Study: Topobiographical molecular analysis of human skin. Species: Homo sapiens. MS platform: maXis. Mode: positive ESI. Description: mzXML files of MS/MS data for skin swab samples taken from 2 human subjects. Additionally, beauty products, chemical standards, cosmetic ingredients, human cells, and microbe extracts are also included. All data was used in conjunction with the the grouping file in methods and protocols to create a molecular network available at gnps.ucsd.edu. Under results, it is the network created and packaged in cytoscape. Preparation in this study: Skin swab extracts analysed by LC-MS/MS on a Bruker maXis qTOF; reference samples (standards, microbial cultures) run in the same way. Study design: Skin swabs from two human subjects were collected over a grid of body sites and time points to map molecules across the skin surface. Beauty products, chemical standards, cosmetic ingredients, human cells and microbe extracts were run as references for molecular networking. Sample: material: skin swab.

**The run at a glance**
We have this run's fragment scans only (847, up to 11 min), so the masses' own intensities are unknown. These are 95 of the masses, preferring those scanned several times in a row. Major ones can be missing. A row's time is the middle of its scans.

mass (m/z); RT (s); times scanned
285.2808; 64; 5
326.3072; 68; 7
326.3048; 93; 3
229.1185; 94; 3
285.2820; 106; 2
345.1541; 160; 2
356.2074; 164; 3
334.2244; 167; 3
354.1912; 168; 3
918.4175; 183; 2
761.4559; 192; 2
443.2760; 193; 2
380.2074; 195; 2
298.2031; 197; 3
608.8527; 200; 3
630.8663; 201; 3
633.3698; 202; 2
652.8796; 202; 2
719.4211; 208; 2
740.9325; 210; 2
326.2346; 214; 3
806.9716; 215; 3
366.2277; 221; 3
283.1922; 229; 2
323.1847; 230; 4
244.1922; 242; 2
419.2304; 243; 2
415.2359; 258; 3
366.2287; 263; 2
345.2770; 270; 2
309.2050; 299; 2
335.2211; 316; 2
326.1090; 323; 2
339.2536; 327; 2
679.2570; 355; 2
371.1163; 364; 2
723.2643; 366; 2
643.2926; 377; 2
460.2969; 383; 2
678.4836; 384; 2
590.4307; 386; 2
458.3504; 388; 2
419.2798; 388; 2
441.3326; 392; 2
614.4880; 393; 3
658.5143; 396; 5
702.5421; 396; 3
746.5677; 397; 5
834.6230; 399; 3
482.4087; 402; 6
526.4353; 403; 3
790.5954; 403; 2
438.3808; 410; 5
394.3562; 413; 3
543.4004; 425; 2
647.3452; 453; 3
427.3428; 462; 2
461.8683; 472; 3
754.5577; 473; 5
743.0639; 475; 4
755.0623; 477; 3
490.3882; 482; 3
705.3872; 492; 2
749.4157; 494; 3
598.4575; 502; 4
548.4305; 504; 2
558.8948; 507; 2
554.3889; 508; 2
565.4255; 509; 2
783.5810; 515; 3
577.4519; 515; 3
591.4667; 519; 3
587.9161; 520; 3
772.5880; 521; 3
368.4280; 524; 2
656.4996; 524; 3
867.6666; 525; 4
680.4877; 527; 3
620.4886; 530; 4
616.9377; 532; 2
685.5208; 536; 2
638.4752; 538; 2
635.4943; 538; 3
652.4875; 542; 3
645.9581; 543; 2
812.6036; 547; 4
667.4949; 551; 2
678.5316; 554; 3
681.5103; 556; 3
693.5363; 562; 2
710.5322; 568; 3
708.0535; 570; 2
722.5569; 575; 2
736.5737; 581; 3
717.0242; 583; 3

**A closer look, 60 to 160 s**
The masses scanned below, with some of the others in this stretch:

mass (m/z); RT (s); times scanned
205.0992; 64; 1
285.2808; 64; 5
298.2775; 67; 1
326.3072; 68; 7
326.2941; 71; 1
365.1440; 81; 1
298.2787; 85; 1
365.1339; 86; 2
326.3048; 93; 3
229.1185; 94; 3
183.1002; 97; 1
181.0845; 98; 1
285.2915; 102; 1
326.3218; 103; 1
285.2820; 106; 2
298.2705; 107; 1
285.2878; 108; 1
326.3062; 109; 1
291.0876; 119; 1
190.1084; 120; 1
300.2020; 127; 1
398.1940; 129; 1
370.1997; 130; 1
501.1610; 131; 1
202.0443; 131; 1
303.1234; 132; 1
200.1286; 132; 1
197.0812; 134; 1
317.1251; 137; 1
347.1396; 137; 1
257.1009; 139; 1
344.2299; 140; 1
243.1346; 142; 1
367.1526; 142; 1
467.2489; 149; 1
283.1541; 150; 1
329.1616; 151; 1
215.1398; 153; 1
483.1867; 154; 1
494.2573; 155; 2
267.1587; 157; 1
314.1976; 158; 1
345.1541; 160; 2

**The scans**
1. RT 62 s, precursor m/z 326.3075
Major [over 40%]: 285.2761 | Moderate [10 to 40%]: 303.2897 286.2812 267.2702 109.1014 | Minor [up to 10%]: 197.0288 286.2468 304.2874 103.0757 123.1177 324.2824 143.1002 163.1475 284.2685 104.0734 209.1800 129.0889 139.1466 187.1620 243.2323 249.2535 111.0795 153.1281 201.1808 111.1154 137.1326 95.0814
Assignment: Ion formula probably C20H40NO2+. Confidence 0.69.
Peak assignments:
103.0757 = C5H11O2+
109.1014 = C8H13+
111.0795 = C7H11O+
111.1154 = C8H15+
123.1177 = C9H15+
129.0889 = C7H13O2+
137.1326 = C10H17+
139.1466 = C10H19+
153.1281 = C10H17O+
163.1475 = C12H19+
243.2323 = C15H31O2+
249.2535 = C18H33+
285.2761 = C18H37O2+

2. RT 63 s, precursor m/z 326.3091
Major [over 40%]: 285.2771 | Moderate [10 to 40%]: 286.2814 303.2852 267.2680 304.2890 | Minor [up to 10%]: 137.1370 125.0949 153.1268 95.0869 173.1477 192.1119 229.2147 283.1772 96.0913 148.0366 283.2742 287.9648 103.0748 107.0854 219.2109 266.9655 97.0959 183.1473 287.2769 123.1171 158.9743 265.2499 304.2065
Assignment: Ion formula probably C20H40NO2+. Confidence 0.69.
Peak assignments:
95.0869 = C7H11+
103.0748 = C5H11O2+
107.0854 = C8H11+
123.1171 = C9H15+
125.0949 = C8H13O+
153.1268 = C10H17O+
229.2147 = C14H29O2+
265.2499 = C18H33O+
267.2680 = C18H35O+
285.2771 = C18H37O2+

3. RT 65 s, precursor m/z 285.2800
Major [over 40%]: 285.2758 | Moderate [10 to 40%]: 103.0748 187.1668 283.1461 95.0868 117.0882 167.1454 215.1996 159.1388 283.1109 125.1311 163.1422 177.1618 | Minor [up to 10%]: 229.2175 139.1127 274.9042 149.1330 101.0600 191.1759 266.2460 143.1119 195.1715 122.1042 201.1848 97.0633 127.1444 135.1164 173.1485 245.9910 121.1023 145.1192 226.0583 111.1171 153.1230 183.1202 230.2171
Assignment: Ion formula probably C18H37O2+.

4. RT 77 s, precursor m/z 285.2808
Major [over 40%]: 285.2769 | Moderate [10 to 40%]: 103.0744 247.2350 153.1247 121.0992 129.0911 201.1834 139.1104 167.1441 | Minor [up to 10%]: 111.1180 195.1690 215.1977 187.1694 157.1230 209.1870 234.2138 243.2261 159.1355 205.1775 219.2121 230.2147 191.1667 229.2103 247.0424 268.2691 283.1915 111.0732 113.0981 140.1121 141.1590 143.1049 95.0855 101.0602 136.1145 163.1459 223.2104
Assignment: Ion C18H37O2+, likely [M+H]+ of C18H36O2; structure open. A better scan would help confirm this. Confidence 0.78.
Candidates for C18H36O2 [M+H]+, with the chance of each:
stearic acid, CCCCCCCCCCCCCCCCCC(=O)O (0.06)
Methyl heptadecanoate, CCCCCCCCCCCCCCCCC(=O)OC (0.03)
something else (0.91)
Peak assignments:
95.0855 = C7H11+
101.0602 = C5H9O2+
103.0744 = C5H11O2+
111.1180 = C8H15+
121.0992 = C9H13+
129.0911 = C7H13O2+
139.1104 = C9H15O+
143.1049 = C8H15O2+
153.1247 = C10H17O+
157.1230 = C9H17O2+
159.1355 = C9H19O2+
187.1694 = C11H23O2+
201.1834 = C12H25O2+
215.1977 = C13H27O2+
219.2121 = C16H27+
285.2769 = C18H37O2+ precursor

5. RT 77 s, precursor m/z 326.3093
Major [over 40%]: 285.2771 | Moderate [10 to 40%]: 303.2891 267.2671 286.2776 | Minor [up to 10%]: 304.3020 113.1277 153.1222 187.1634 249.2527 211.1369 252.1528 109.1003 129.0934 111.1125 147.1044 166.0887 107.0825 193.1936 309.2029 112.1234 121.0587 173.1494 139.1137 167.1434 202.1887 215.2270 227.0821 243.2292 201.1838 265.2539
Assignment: Ion formula probably C20H40NO2+. Confidence 0.69.
Peak assignments:
109.1003 = C8H13+
167.1434 = C11H19O+
193.1936 = C14H25+
201.1838 = C12H25O2+
243.2292 = C15H31O2+
267.2671 = C18H35O+
285.2771 = C18H37O2+

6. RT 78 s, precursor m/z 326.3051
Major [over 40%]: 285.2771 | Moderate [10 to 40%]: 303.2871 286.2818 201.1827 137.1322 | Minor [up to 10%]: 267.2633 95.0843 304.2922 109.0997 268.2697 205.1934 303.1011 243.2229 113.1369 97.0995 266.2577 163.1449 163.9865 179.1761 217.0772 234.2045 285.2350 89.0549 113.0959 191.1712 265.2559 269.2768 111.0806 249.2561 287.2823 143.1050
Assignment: Ion formula probably C20H40NO2+. A better scan would help confirm this. Confidence 0.73.
Candidates for C20H36O2 [M+NH4]+, with the chance of each:
Sclareol, C=CC(C)(O)CCC1C(C)(O)CCC2C(C)(C)CCCC21C (0.17)
something else (0.83)
Peak assignments:
95.0843 = C7H11+
97.0995 = C7H13+
109.0997 = C8H13+
111.0806 = C7H11O+
113.0959 = C7H13O+
137.1322 = C10H17+
143.1050 = C8H15O2+
201.1827 = C12H25O2+
249.2561 = C18H33+
285.2771 = C18H37O2+

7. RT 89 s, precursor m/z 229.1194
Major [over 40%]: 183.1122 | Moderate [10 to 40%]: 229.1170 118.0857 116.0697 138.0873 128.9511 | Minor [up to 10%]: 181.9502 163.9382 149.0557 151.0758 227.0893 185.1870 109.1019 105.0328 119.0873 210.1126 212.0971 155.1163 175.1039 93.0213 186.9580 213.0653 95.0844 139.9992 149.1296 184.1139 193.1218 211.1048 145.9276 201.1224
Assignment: Tentatively Pyroglutamylvaline, CC(C)C(NC(=O)C1CCC(=O)N1)C(=O)O or a related isomer (C10H16N2O4, [M+H]+). Confidence 0.52.
Peak assignments:
95.0844 = C7H11+
105.0328 = C7H5O+
109.1019 = C8H13+
116.0697 = C5H10NO2+
118.0857 = C5H12NO2+
149.0557 = C4H9N2O4+
151.0758 = C9H11O2+
155.1163 = C8H15N2O+
183.1122 = C9H15N2O2+
201.1224 = C9H17N2O3+
211.1048 = C10H15N2O3+
229.1170 = C10H17N2O4+ precursor

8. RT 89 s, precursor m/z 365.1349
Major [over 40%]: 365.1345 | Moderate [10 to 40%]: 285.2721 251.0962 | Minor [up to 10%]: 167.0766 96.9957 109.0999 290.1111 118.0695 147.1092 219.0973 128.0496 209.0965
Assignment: Ion formula probably C20H22NaO5+. Another ion of the same compound would help confirm this.

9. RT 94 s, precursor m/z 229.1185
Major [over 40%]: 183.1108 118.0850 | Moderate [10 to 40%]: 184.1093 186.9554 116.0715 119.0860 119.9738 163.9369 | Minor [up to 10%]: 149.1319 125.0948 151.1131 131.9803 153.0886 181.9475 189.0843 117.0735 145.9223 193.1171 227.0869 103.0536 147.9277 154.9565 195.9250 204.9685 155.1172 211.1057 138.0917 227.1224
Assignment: Ion C10H17N2O4+, likely [M+H]+ of C10H16N2O4; structure open. Confidence 0.81. Likely class: Carboxylic acids and derivatives.
Candidates for C10H16N2O4 [M+H]+, with the chance of each:
Pyroglutamylvaline, CC(C)C(NC(=O)C1CCC(=O)N1)C(=O)O (0.32)
something else (0.68)
Peak assignments:
103.0536 = C8H7+
116.0715 = C5H10NO2+
118.0850 = C5H12NO2+
125.0948 = C8H13O+
138.0917 = C8H12NO+
153.0886 = C9H13O2+
155.1172 = C8H15N2O+
183.1108 = C9H15N2O2+
189.0843 = C7H13N2O4+
211.1057 = C10H15N2O3+

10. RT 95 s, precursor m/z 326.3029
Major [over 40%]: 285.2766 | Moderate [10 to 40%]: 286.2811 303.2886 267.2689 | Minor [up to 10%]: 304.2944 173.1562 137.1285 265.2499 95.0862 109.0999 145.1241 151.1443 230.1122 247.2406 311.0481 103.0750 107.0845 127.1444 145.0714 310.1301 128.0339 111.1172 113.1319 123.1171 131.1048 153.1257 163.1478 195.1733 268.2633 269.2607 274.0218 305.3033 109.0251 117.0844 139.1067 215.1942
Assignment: Ion formula probably C20H40NO2+. Confidence 0.69.
Peak assignments:
265.2499 = C18H33O+
267.2689 = C18H35O+
285.2766 = C18H37O2+

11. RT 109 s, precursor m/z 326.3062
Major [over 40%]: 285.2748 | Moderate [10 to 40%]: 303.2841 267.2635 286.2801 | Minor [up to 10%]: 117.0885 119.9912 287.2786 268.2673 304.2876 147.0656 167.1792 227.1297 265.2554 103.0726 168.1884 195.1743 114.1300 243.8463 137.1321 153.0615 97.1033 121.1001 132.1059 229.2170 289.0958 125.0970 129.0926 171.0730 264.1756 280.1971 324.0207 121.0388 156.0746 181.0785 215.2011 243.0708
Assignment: Ion formula probably C20H40NO2+. A better scan would help confirm this. Confidence 0.72.
Candidates for C20H36O2 [M+NH4]+, with the chance of each:
Sclareol, C=CC(C)(O)CCC1C(C)(O)CCC2C(C)(C)CCCC21C (0.16)
something else (0.84)
Peak assignments:
117.0885 = C6H13O2+
121.1001 = C9H13+
125.0970 = C8H13O+
137.1321 = C10H17+
167.1792 = C12H23+
195.1743 = C13H23O+
215.2011 = C13H27O2+
229.2170 = C14H29O2+
285.2748 = C18H37O2+

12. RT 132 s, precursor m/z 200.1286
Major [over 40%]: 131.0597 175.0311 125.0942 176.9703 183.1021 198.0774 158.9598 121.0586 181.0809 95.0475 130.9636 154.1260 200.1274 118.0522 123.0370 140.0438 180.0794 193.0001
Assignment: Ion formula probably C10H18NO3+. Some main peaks are unassigned, so the spectrum may be mixed.

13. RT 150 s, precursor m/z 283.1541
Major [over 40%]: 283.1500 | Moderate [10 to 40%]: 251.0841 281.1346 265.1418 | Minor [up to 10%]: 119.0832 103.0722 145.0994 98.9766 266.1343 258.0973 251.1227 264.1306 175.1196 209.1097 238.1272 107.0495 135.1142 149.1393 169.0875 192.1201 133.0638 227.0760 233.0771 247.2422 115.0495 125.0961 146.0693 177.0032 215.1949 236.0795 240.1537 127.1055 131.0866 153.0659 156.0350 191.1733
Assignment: Ion formula probably C15H23O5+. A better scan would help confirm this.

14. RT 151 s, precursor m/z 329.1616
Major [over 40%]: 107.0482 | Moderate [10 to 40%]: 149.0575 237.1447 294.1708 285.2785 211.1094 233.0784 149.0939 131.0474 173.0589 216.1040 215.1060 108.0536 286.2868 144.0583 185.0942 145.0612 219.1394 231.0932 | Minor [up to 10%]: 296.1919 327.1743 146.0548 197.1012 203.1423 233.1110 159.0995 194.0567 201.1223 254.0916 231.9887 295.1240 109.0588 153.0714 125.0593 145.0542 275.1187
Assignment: Ion formula probably C16H25O7+. Confidence 0.68.
Candidates for C16H24O7 [M+H]+, with the chance of each:
Rhododendrin, CC(CCc1ccc(O)cc1)OC1OC(CO)C(O)C(O)C1O (0.33)
CC(O)CCc1ccc(OC2OC(CO)C(O)C(O)C2O)cc1 (0.11)
something else (0.56)
Peak assignments:
107.0482 = C7H7O+
125.0593 = C7H9O2+
131.0474 = C9H7O+
149.0575 = C9H9O2+
149.0939 = C10H13O+
159.0995 = C8H15O3+
173.0589 = C11H9O2+
185.0942 = C13H13O+
197.1012 = C7H17O6+
203.1423 = C14H19O+
211.1094 = C15H15O+
215.1060 = C14H15O2+
233.0784 = C13H13O4+
237.1447 = C14H21O3+

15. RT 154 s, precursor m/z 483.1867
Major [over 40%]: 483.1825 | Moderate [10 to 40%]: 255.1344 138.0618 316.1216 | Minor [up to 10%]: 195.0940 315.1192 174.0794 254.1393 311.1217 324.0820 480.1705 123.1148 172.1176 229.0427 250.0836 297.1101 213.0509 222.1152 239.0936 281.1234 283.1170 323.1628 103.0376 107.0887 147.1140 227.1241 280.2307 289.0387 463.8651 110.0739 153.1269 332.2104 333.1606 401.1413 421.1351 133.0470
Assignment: Ion formula probably C21H32NaO11+. Another ion of the same compound would help confirm this.

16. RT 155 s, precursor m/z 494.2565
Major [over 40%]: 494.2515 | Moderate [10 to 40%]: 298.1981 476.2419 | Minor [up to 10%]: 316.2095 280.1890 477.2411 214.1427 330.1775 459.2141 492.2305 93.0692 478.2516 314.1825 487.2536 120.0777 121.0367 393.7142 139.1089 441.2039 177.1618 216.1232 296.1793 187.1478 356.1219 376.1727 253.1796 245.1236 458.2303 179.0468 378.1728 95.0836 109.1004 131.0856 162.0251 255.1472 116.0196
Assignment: Ion formula probably C20H41NNaO11+. Another ion of the same compound would help confirm this. Confidence 0.58.
Peak assignments:
93.0692 = C7H9+
109.1004 = C8H13+
120.0777 = C6H11NNa+
131.0856 = C10H11+
139.1089 = C7H16NaO+
187.1478 = C14H19+
216.1232 = C10H18NO4+
253.1796 = C15H25O3+
280.1890 = C14H27NNaO3+
296.1793 = C14H27NNaO4+
298.1981 = C14H29NNaO4+
378.1728 = C14H29NNaO9+
476.2419 = C20H39NNaO10+
494.2515 = C20H41NNaO11+ precursor

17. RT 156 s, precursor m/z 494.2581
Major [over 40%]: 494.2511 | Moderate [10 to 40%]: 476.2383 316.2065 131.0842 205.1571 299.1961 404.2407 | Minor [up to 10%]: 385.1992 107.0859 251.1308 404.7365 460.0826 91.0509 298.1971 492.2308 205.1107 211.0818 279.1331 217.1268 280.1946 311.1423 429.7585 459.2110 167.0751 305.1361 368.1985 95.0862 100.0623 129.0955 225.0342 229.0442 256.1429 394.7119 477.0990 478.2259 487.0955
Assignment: Ion formula probably C20H41NNaO11+. Another ion of the same compound would help confirm this. Confidence 0.63.
Peak assignments:
95.0862 = C7H11+
107.0859 = C8H11+
211.0818 = C7H15O7+
298.1971 = C14H29NNaO4+
476.2383 = C20H39NNaO10+
478.2259 = C19H37NNaO11+
494.2511 = C20H41NNaO11+ precursor

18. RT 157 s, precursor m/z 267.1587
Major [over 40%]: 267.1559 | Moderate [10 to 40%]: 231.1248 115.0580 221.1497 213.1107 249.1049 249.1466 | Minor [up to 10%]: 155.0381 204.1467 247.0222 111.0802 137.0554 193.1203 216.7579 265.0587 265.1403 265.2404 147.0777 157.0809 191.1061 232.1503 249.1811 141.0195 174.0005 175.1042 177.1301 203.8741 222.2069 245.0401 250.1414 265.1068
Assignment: Ion formula probably C15H23O4+. A better scan would help confirm this.

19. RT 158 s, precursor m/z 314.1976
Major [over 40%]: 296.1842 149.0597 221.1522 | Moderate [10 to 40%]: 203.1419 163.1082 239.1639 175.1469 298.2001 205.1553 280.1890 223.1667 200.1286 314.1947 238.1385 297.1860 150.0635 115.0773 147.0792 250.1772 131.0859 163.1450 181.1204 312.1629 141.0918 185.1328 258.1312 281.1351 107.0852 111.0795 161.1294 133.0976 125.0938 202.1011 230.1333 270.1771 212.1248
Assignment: Ion formula probably C16H28NO5+. Confidence 0.61.
Peak assignments:
107.0852 = C8H11+
111.0795 = C7H11O+
125.0938 = C8H13O+
131.0859 = C10H11+
141.0918 = C8H13O2+
147.0792 = C10H11O+
149.0597 = C9H9O2+
175.1469 = C13H19+
181.1204 = C11H17O2+
185.1328 = C14H17+
200.1286 = C10H18NO3+
203.1419 = C14H19O+
205.1553 = C14H21O+
212.1248 = C11H18NO3+
221.1522 = C14H21O2+
223.1667 = C14H23O2+
239.1639 = C14H23O3+
250.1772 = C15H24NO2+
258.1312 = C12H20NO5+
296.1842 = C16H26NO4+
314.1947 = C16H28NO5+ precursor

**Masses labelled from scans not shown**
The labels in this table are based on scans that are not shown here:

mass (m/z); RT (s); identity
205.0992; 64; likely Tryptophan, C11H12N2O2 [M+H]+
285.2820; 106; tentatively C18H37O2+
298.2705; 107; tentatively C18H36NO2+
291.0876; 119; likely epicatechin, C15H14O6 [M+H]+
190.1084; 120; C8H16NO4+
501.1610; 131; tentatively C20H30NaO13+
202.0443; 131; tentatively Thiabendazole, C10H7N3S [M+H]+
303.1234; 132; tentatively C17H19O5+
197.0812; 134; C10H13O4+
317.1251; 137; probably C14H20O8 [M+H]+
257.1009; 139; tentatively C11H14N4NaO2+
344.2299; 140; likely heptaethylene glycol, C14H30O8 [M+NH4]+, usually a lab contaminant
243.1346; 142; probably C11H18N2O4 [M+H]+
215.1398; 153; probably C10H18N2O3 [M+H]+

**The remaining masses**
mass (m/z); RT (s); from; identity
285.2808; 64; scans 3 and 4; probably C18H36O2 [M+H]+
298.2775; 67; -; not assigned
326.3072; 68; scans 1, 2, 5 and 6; tentatively C20H40NO2+
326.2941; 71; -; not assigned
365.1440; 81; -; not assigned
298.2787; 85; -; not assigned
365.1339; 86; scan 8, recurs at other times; tentatively C20H22NaO5+ (perhaps background, or a peak's tail)
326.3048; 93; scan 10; tentatively C20H40NO2+
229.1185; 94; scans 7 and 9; tentatively Pyroglutamylvaline or an isomer, C10H16N2O4 [M+H]+
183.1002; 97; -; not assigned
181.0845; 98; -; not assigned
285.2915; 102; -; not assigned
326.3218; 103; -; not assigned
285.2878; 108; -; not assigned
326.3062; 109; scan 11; tentatively C20H40NO2+
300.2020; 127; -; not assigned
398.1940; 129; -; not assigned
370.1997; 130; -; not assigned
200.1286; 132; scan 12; tentatively C10H18NO3+ (the spectrum may be mixed)
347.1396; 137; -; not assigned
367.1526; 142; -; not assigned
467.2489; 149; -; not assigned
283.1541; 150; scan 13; tentatively C15H23O5+
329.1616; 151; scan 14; tentatively C16H25O7+
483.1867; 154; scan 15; tentatively C21H32NaO11+
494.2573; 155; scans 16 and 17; tentatively C20H41NNaO11+
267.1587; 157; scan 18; tentatively C15H23O4+
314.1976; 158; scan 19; tentatively C16H28NO5+
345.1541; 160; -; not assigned